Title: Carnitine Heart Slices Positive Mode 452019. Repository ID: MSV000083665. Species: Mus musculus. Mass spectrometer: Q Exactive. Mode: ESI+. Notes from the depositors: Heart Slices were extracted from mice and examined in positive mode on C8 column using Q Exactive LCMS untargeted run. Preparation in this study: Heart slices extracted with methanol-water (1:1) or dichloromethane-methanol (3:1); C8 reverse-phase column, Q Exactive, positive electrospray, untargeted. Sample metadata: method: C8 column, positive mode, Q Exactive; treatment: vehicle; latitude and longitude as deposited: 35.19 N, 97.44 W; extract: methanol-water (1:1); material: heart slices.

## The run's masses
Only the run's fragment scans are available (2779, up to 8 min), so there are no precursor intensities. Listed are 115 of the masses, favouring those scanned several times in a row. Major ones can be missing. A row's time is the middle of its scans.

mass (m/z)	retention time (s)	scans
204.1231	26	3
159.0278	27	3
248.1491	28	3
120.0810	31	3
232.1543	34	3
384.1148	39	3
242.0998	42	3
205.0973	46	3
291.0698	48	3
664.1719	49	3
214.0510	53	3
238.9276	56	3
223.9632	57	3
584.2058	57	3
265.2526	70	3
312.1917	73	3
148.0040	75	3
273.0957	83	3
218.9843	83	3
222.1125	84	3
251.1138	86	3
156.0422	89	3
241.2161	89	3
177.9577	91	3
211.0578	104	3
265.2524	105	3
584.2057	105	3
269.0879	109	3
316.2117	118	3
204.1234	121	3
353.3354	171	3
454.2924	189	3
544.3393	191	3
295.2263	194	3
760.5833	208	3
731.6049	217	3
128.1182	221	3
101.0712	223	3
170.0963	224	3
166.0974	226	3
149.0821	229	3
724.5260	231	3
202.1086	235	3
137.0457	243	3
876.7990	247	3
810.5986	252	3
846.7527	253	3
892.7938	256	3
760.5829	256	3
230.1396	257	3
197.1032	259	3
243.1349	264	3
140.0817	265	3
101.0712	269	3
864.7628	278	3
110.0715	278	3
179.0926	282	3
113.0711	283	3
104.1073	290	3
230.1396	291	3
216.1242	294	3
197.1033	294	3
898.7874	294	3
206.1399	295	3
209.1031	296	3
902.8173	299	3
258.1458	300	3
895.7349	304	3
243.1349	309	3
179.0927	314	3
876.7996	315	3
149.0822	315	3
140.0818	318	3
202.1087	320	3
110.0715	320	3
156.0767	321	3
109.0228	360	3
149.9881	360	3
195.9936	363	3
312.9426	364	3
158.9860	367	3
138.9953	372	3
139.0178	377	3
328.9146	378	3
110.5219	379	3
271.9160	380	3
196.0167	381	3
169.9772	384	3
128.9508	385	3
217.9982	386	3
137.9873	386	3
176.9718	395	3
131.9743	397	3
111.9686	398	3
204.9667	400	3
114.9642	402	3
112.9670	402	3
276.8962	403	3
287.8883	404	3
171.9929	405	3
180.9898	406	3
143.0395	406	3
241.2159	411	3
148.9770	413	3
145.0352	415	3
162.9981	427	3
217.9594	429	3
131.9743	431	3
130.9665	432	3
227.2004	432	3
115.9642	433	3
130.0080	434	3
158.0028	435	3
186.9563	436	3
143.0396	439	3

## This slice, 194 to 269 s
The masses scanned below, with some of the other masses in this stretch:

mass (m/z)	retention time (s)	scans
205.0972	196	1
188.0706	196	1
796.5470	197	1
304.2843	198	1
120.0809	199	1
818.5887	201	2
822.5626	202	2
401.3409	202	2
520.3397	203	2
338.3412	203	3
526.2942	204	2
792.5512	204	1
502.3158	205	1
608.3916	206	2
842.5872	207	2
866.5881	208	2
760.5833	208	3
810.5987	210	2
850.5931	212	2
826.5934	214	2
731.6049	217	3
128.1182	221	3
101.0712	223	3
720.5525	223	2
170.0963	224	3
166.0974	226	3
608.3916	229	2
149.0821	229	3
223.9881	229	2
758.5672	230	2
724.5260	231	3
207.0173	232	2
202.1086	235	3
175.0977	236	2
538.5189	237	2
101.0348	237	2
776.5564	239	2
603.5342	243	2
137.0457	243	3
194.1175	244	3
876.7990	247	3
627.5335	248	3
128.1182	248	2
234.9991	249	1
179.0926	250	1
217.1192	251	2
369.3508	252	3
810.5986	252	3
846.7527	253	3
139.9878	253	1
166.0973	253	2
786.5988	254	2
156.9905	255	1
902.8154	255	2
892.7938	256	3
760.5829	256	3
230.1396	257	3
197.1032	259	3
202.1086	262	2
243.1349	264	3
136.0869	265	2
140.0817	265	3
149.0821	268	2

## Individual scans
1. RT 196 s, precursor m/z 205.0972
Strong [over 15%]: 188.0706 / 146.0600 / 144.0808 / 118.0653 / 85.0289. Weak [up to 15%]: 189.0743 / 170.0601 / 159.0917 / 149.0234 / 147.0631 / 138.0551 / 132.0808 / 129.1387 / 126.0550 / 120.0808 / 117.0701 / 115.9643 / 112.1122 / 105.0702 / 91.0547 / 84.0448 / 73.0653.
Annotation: C11H12N2O2, [M+H]+: Tryptophan or an isomer (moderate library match). c12ccccc1c(CC(N)C(=O)O)c[nH]2 Ambiguous: O=C(O)CNCc1c[nH]c2ccccc12 fits too. Belongs to Organoheterocyclic compounds > Indoles and derivatives.
Assigned peaks: 91.0547 C7H7+ (loss of C4H6N2O2) | 117.0701 C9H9+ (loss of C2H4N2O2) | 118.0653 C8H8N+ (loss of C3H5NO2) | 132.0808 C9H10N+ (loss of C2H3NO2) | 144.0808 C10H10N+ (loss of CH3NO2) | 146.0600 C9H8NO+ (loss of C2H5NO) | 159.0917 C10H11N2+ (loss of CH2O2) | 170.0601 C11H8NO+ (loss of H2O + NH3) | 188.0706 C11H10NO2+ (loss of NH3)

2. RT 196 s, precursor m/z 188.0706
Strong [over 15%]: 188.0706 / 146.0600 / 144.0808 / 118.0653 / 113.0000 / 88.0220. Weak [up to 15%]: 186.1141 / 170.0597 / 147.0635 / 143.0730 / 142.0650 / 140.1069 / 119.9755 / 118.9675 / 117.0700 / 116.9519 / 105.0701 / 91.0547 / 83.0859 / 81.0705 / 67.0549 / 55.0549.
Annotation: Comes out with scan 1, and together they fit one molecule, C11H12N2O2, as [M+H]+ there and [M+H-NH3]+ here. The ion is then C11H10NO2+.
Assigned peaks: 67.0549 C5H7+ (loss of C6H3NO2) | 91.0547 C7H7+ (loss of C4H3NO2) | 105.0701 C8H9+ (loss of C3HNO2) | 117.0700 C9H9+ (loss of C2HNO2) | 118.0653 C8H8N+ (loss of C3H2O2) | 142.0650 C10H8N+ (loss of CH2O2) | 144.0808 C10H10N+ (loss of CO2) | 146.0600 C9H8NO+ (loss of C2H2O) | 170.0597 C11H8NO+ (loss of H2O) | 188.0706 C11H10NO2+ precursor

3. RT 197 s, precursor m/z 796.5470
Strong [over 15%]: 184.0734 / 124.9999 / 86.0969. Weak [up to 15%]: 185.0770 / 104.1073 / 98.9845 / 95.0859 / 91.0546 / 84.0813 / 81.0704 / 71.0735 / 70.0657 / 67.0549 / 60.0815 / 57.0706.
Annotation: Ion formula C42H80NNaO9P+; adduct and structure open. This ion alone may not settle the call. (p = 0.93).
Assigned peaks: 60.0815 C3H10N+ | 67.0549 C5H7+ | 70.0657 C4H8N+ | 84.0813 C5H10N+ | 86.0969 C5H12N+

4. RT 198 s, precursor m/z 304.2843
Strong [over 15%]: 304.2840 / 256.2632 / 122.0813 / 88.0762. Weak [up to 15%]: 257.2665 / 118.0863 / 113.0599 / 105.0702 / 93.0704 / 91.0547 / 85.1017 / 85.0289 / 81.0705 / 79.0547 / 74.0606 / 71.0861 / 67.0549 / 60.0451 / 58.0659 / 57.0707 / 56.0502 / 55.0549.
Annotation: Ion formula C17H38NO3+; adduct and structure open. (p = 0.98). Likely class: Organonitrogen compounds.
Assigned peaks: 55.0549 C4H7+ | 56.0502 C3H6N+ | 57.0707 C4H9+ | 58.0659 C3H8N+ | 60.0451 C2H6NO+ | 67.0549 C5H7+ | 71.0861 C5H11+ | 74.0606 C3H8NO+ | 79.0547 C6H7+ | 81.0705 C6H9+ | 85.0289 C4H5O2+ | 85.1017 C6H13+ | 88.0762 C4H10NO+ | 91.0547 C7H7+ | 93.0704 C7H9+ | 105.0702 C8H9+ | 113.0599 C6H9O2+ | 118.0863 C5H12NO2+ (loss of C12H26O) | 122.0813 C4H12NO3+ (loss of C13H26) | 256.2632 C16H34NO+ (loss of CH4O2) | 304.2840 C17H38NO3+ precursor

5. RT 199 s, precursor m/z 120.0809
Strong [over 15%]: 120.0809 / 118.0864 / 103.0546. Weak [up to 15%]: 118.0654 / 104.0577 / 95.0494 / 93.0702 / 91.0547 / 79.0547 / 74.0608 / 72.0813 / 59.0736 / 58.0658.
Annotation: Ion formula C8H10N+; adduct and structure open. Possibly formed in the source. (p = 1.00).
Assigned peaks: 79.0547 C6H7+ (loss of C2H3N) | 91.0547 C7H7+ (loss of CH3N) | 93.0702 C7H9+ (loss of HCN) | 103.0546 C8H7+ (loss of NH3) | 120.0809 C8H10N+ precursor

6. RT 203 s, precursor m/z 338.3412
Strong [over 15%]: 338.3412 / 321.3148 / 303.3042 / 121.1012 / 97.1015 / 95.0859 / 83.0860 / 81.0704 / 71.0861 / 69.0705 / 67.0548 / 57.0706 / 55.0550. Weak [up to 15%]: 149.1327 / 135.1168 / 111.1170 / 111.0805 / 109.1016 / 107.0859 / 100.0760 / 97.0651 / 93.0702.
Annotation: [M+H]+ of FA 22:1 amide, C22H43NO; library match, given at the level the spectrum supports. The chain is known only by its carbons and double bonds.
Assigned peaks: 55.0550 C4H7+ | 57.0706 C4H9+ | 67.0548 C5H7+ | 69.0705 C5H9+ | 71.0861 C5H11+ | 81.0704 C6H9+ | 83.0860 C6H11+ | 93.0702 C7H9+ | 95.0859 C7H11+ | 97.0651 C6H9O+ | 97.1015 C7H13+ | 100.0760 C5H10NO+ | 107.0859 C8H11+ | 109.1016 C8H13+ | 111.0805 C7H11O+ | 111.1170 C8H15+ | 121.1012 C9H13+ | 135.1168 C10H15+ | 149.1327 C11H17+ | 303.3042 C22H39+ (loss of H2O + NH3) | 321.3148 C22H41O+ (loss of NH3) | 338.3412 C22H44NO+ precursor

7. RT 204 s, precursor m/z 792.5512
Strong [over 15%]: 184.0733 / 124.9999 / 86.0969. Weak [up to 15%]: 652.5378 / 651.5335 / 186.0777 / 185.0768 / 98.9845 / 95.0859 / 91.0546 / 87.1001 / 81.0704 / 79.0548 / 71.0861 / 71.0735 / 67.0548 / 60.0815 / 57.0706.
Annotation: Ion formula C45H79NO8P+; adduct and structure open. (p = 0.99). Likely class: Glycerophospholipids.
Assigned peaks: 57.0706 C4H9+ | 60.0815 C3H10N+ | 67.0548 C5H7+ | 81.0704 C6H9+ | 86.0969 C5H12N+ | 91.0546 C7H7+ | 98.9845 H4O4P+ | 124.9999 C2H6O4P+ | 184.0733 C5H15NO4P+

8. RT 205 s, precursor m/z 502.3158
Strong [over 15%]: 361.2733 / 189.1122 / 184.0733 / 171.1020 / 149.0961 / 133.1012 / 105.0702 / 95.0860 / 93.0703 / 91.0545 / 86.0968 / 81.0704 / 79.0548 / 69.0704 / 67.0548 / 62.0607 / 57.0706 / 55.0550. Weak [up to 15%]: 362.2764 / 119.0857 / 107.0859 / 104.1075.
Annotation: Ion formula C29H44NO6+; adduct and structure open. (p = 0.95).
Assigned peaks: 55.0550 C4H7+ | 57.0706 C4H9+ | 67.0548 C5H7+ | 69.0704 C5H9+ | 79.0548 C6H7+ | 81.0704 C6H9+ | 91.0545 C7H7+ | 93.0703 C7H9+ | 95.0860 C7H11+ | 105.0702 C8H9+ | 107.0859 C8H11+ | 119.0857 C9H11+ | 133.1012 C10H13+ | 149.0961 C10H13O+ | 171.1020 C9H15O3+ | 189.1122 C9H17O4+ | 361.2733 C23H37O3+ (loss of C6H7NO3)

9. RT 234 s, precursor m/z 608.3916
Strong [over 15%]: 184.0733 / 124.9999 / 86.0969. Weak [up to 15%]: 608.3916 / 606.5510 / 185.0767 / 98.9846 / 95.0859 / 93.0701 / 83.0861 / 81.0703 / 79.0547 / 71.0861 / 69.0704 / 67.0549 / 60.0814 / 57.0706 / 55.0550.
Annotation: Likely formula C30H58NO9P ([M+H]+, ion C30H59NO9P+). (p = 0.76). Likely class: Glycerophospholipids.
Assigned peaks: 57.0706 C4H9+ | 60.0814 C3H10N+ | 67.0549 C5H7+ | 69.0704 C5H9+ | 71.0861 C5H11+ | 81.0703 C6H9+ | 86.0969 C5H12N+ | 95.0859 C7H11+ | 124.9999 C2H6O4P+ | 184.0733 C5H15NO4P+ | 608.3916 C30H59NO9P+ precursor

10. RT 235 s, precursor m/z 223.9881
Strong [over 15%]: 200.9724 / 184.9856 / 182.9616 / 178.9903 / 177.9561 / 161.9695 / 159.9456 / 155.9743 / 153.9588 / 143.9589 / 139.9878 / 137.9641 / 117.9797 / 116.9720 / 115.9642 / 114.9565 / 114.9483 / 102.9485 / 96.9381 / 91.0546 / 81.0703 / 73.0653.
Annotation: Likely inorganic or metal-containing ion. (p = 0.65)

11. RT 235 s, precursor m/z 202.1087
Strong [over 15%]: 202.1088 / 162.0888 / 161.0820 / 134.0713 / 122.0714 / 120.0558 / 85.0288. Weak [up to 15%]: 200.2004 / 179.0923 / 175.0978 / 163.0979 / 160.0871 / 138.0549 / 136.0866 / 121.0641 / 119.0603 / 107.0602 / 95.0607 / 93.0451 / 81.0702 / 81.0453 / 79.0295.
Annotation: Best ion formula, uncertain: C10H12N5+. (p = 0.84).
Assigned peaks: 79.0295 C4H3N2+ (loss of C6H9N3) | 81.0453 C4H5N2+ (loss of C6H7N3) | 81.0702 C6H9+ (loss of C4H3N5) | 93.0451 C5H5N2+ (loss of C5H7N3) | 95.0607 C5H7N2+ (loss of C5H5N3) | 107.0602 C6H7N2+ (loss of C4H5N3) | 119.0603 C7H7N2+ (loss of C3H5N3) | 120.0558 C6H6N3+ (loss of C4H6N2) | 122.0714 C6H8N3+ (loss of C4H4N2) | 134.0713 C7H8N3+ (loss of C3H4N2) | 136.0866 C7H10N3+ (loss of C3H2N2) | 160.0871 C9H10N3+ (loss of CH2N2) | 161.0820 C8H9N4+ (loss of C2H3N) | 163.0979 C8H11N4+ (loss of C2HN) | 175.0978 C9H11N4+ (loss of HCN) | 202.1088 C10H12N5+ precursor

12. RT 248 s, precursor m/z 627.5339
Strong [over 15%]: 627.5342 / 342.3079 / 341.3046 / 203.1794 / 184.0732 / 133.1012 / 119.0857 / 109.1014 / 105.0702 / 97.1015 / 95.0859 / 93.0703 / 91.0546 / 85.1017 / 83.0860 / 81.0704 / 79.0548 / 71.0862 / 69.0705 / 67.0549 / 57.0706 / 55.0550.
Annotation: Best ion formula, uncertain: C41H71O4+. (p = 0.51).
Assigned peaks: 55.0550 C4H7+ | 57.0706 C4H9+ | 67.0549 C5H7+ | 69.0705 C5H9+ | 71.0862 C5H11+ | 79.0548 C6H7+ | 81.0704 C6H9+ | 83.0860 C6H11+ | 85.1017 C6H13+ | 91.0546 C7H7+ | 93.0703 C7H9+ | 95.0859 C7H11+ | 97.1015 C7H13+ | 105.0702 C8H9+ | 109.1014 C8H13+ | 119.0857 C9H11+ | 133.1012 C10H13+ | 203.1794 C15H23+ | 341.3046 C21H41O3+ | 627.5342 C41H71O4+ precursor

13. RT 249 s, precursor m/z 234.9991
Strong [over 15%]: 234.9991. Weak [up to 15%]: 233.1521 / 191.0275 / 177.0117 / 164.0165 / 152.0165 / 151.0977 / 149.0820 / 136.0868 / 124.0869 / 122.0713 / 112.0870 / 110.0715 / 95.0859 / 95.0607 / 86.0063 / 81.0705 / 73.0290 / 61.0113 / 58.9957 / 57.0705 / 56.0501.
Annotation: Best ion formula, uncertain: C10H7N2OS2+. The call may need more than this one scan.

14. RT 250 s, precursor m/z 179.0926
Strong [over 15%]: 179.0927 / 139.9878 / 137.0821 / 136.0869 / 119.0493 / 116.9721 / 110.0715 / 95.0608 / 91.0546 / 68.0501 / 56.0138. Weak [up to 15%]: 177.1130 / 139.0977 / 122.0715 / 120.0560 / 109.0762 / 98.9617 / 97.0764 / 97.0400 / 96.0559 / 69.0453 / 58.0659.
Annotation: Likely formula C8H10N4O ([M+H]+, ion C8H11N4O+). (p = 0.81).
Assigned peaks: 56.0138 C2H2NO+ (loss of C6H9N3) | 58.0659 C3H8N+ (loss of C5H3N3O) | 68.0501 C4H6N+ (loss of C4H5N3O) | 69.0453 C3H5N2+ (loss of C5H6N2O) | 95.0608 C5H7N2+ (loss of C3H4N2O) | 96.0559 C4H6N3+ (loss of C4H5NO) | 97.0400 C4H5N2O+ (loss of C4H6N2) | 97.0764 C5H9N2+ (loss of C3H2N2O) | 109.0762 C6H9N2+ (loss of C2H2N2O) | 110.0715 C5H8N3+ (loss of C3H3NO) | 120.0560 C6H6N3+ (loss of C2H5NO) | 122.0715 C6H8N3+ (loss of C2H3NO) | 136.0869 C7H10N3+ (loss of HNCO) | 137.0821 C6H9N4+ (loss of C2H2O) | 179.0927 C8H11N4O+ precursor

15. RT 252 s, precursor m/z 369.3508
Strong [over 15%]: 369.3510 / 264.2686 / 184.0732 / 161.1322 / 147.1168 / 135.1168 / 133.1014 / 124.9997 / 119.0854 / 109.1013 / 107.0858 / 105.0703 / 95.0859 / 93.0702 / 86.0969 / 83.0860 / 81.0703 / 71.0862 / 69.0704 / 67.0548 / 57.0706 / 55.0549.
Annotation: Fragments with one fitting formula: 161.1322 C12H17+, 147.1168 C11H15+, 135.1168 C10H15+, 133.1014 C10H13+, 119.0854 C9H11+, 109.1013 C8H13+, 107.0858 C8H11+, 105.0703 C8H9+, 95.0859 C7H11+, 93.0702 C7H9+, 86.0969 C5H12N+, 83.0860 C6H11+, 81.0703 C6H9+, 71.0862 C5H11+, 69.0704 C5H9+, 67.0548 C5H7+, 57.0706 C4H9+, 55.0549 C4H7+.

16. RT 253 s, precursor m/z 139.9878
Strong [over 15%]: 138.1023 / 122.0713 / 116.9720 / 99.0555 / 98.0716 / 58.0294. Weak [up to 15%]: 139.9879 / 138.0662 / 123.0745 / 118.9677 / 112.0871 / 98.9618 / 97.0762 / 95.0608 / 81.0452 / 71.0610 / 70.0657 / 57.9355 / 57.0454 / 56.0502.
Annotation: Unassigned.

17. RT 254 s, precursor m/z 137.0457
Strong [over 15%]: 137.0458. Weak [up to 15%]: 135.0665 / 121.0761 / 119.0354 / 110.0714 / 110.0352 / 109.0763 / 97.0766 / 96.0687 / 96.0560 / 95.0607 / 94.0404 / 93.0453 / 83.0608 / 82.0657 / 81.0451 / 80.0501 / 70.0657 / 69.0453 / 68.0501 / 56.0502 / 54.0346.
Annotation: Likely formula C5H4N4O ([M+H]+, ion C5H5N4O+).

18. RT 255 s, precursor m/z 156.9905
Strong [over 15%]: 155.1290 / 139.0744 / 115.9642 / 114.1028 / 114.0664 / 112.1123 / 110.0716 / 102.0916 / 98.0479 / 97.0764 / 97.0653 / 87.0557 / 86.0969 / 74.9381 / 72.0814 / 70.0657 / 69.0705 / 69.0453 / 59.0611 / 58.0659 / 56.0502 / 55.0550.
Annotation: No confident match or formula.

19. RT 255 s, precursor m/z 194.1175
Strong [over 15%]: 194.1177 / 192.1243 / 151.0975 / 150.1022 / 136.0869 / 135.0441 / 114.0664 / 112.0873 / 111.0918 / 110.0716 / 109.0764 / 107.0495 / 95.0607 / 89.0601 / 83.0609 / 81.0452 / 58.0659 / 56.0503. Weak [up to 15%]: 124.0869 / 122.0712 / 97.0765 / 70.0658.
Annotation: Likely formula C11H15NO2 ([M+H]+, ion C11H16NO2+).

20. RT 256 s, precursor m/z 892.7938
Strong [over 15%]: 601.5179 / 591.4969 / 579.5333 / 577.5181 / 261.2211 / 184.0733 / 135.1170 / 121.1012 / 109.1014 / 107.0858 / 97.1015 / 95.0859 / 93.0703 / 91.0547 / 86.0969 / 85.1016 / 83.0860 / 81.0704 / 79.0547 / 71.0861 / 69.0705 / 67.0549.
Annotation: Fragments with one fitting formula: 135.1170 C10H15+, 121.1012 C9H13+, 109.1014 C8H13+, 107.0858 C8H11+, 97.1015 C7H13+, 95.0859 C7H11+, 93.0703 C7H9+, 91.0547 C7H7+, 86.0969 C5H12N+, 85.1016 C6H13+, 83.0860 C6H11+, 81.0704 C6H9+, 79.0547 C6H7+, 71.0861 C5H11+, 69.0705 C5H9+, 67.0549 C5H7+.

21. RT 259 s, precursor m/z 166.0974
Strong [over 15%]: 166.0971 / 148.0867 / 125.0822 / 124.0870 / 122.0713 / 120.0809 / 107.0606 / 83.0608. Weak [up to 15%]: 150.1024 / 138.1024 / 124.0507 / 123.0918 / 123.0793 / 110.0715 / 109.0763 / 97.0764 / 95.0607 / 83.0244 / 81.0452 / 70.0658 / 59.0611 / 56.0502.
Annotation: Likely formula C8H11N3O ([M+H]+, ion C8H12N3O+). (p = 0.84).
Ranked candidates for C8H11N3O [M+H]+: N-(2,5-dimethylpyrimidin-4-yl)acetamide, CC(=O)Nc1nc(C)ncc1C (in silico): 9% | CC(=O)Nc1cnc(C)nc1C (in silico): 4% | CC(=O)Nc1nc(C)cnc1C (in silico): 4% | other: 83%
Assigned peaks: 56.0502 C3H6N+ (loss of C5H6N2O) | 59.0611 C2H7N2+ (loss of C6H5NO) | 70.0658 C4H8N+ (loss of C4H4N2O) | 81.0452 C4H5N2+ (loss of C4H7NO) | 83.0244 C3H3N2O+ (loss of C5H9N) | 83.0608 C4H7N2+ (loss of C4H5NO) | 95.0607 C5H7N2+ (loss of C3H5NO) | 97.0764 C5H9N2+ (loss of C3H3NO) | 107.0606 C6H7N2+ (loss of C2H5NO) | 109.0763 C6H9N2+ (loss of C2H3NO) | 110.0715 C5H8N3+ (loss of C3H4O) | 122.0713 C6H8N3+ (loss of C2H4O) | 123.0918 C7H11N2+ (loss of HNCO) | 124.0507 C5H6N3O+ (loss of C3H6) | 124.0870 C6H10N3+ (loss of C2H2O) | 138.1024 C7H12N3+ (loss of CO) | 148.0867 C8H10N3+ (loss of H2O) | 166.0971 C8H12N3O+ precursor

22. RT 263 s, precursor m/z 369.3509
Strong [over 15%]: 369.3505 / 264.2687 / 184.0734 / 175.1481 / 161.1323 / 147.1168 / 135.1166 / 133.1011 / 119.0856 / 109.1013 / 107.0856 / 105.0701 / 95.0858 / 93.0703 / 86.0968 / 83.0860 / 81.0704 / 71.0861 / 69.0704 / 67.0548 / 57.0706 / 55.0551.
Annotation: Fragments with one fitting formula: 161.1323 C12H17+, 147.1168 C11H15+, 135.1166 C10H15+, 133.1011 C10H13+, 119.0856 C9H11+, 109.1013 C8H13+, 107.0856 C8H11+, 105.0701 C8H9+, 95.0858 C7H11+, 93.0703 C7H9+, 86.0968 C5H12N+, 83.0860 C6H11+, 81.0704 C6H9+, 71.0861 C5H11+, 69.0704 C5H9+, 67.0548 C5H7+, 57.0706 C4H9+, 55.0551 C4H7+.

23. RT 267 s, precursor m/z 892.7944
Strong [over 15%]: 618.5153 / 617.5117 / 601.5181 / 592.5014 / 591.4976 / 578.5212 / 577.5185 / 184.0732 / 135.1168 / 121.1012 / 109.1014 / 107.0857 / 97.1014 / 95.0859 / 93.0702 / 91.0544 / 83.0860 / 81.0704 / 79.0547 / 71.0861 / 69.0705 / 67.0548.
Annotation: Fragments with one fitting formula: 135.1168 C10H15+, 121.1012 C9H13+, 109.1014 C8H13+, 107.0857 C8H11+, 97.1014 C7H13+, 95.0859 C7H11+, 93.0702 C7H9+, 91.0544 C7H7+, 83.0860 C6H11+, 81.0704 C6H9+, 79.0547 C6H7+, 71.0861 C5H11+, 69.0705 C5H9+, 67.0548 C5H7+.

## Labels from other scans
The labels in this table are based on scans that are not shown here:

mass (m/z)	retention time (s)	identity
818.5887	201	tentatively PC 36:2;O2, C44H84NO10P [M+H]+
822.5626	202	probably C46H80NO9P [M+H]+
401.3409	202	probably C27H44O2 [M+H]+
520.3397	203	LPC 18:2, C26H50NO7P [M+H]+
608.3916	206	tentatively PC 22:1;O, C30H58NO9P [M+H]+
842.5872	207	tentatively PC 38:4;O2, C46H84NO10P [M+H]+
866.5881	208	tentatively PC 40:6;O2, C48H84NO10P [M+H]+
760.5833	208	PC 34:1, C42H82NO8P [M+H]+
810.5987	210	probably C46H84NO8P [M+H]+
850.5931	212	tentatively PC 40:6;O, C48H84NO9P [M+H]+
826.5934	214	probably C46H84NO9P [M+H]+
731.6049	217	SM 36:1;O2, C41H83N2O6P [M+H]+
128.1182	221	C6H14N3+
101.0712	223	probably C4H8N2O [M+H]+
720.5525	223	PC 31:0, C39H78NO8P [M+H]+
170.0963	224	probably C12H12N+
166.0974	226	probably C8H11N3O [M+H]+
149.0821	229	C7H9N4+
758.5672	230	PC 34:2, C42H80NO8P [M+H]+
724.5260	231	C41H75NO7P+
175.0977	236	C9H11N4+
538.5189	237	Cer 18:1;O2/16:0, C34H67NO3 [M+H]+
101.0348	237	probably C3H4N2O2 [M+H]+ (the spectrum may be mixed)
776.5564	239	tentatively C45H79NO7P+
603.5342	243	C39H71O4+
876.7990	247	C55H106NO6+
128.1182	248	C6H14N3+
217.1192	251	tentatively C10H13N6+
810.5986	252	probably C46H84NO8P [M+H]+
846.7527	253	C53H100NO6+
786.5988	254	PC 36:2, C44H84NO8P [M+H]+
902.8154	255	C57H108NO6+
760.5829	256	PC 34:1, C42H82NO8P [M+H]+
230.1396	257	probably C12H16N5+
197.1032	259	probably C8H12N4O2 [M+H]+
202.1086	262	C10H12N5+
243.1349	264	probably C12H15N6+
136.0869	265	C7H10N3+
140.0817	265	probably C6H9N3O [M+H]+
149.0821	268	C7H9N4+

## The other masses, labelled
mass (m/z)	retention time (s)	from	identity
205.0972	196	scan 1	tentatively Tryptophan or an isomer, C11H12N2O2 [M+H]+
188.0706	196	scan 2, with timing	probably [M+H-NH3]+ of the molecule that gives 205.0972 (tentatively Tryptophan or an isomer)
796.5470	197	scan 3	probably C42H80NNaO9P+
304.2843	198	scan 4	C17H38NO3+
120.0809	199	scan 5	C8H10N+
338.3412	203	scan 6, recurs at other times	putatively FA 22:1 amide, C22H43NO [M+H]+, usually a lab contaminant (perhaps background, or a peak's tail)
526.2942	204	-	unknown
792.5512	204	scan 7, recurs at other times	C45H79NO8P+ (perhaps background, or a peak's tail)
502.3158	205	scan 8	C29H44NO6+
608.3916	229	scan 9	probably C30H58NO9P [M+H]+
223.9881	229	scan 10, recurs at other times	probably an inorganic or metal-containing ion (perhaps background, or a peak's tail)
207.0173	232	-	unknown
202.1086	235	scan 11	tentatively C10H12N5+
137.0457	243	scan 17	probably C5H4N4O [M+H]+
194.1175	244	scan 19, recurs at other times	probably C11H15NO2 [M+H]+ (perhaps background, or a peak's tail)
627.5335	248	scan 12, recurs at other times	tentatively C41H71O4+ (perhaps background, or a peak's tail)
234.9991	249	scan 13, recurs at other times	tentatively C10H7N2OS2+ (perhaps background, or a peak's tail)
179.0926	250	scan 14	probably C8H10N4O [M+H]+
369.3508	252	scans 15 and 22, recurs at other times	unknown (perhaps background, or a peak's tail)
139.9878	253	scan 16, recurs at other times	unknown (perhaps background, or a peak's tail)
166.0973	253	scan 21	probably C8H11N3O [M+H]+
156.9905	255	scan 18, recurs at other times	unknown (perhaps background, or a peak's tail)
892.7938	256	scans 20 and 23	unknown

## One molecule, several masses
- At 196 s, 2 masses probably come from one molecule, tentatively Tryptophan or an isomer (C11H12N2O2): 205.0972 [M+H]+ and 188.0706 [M+H-NH3]+.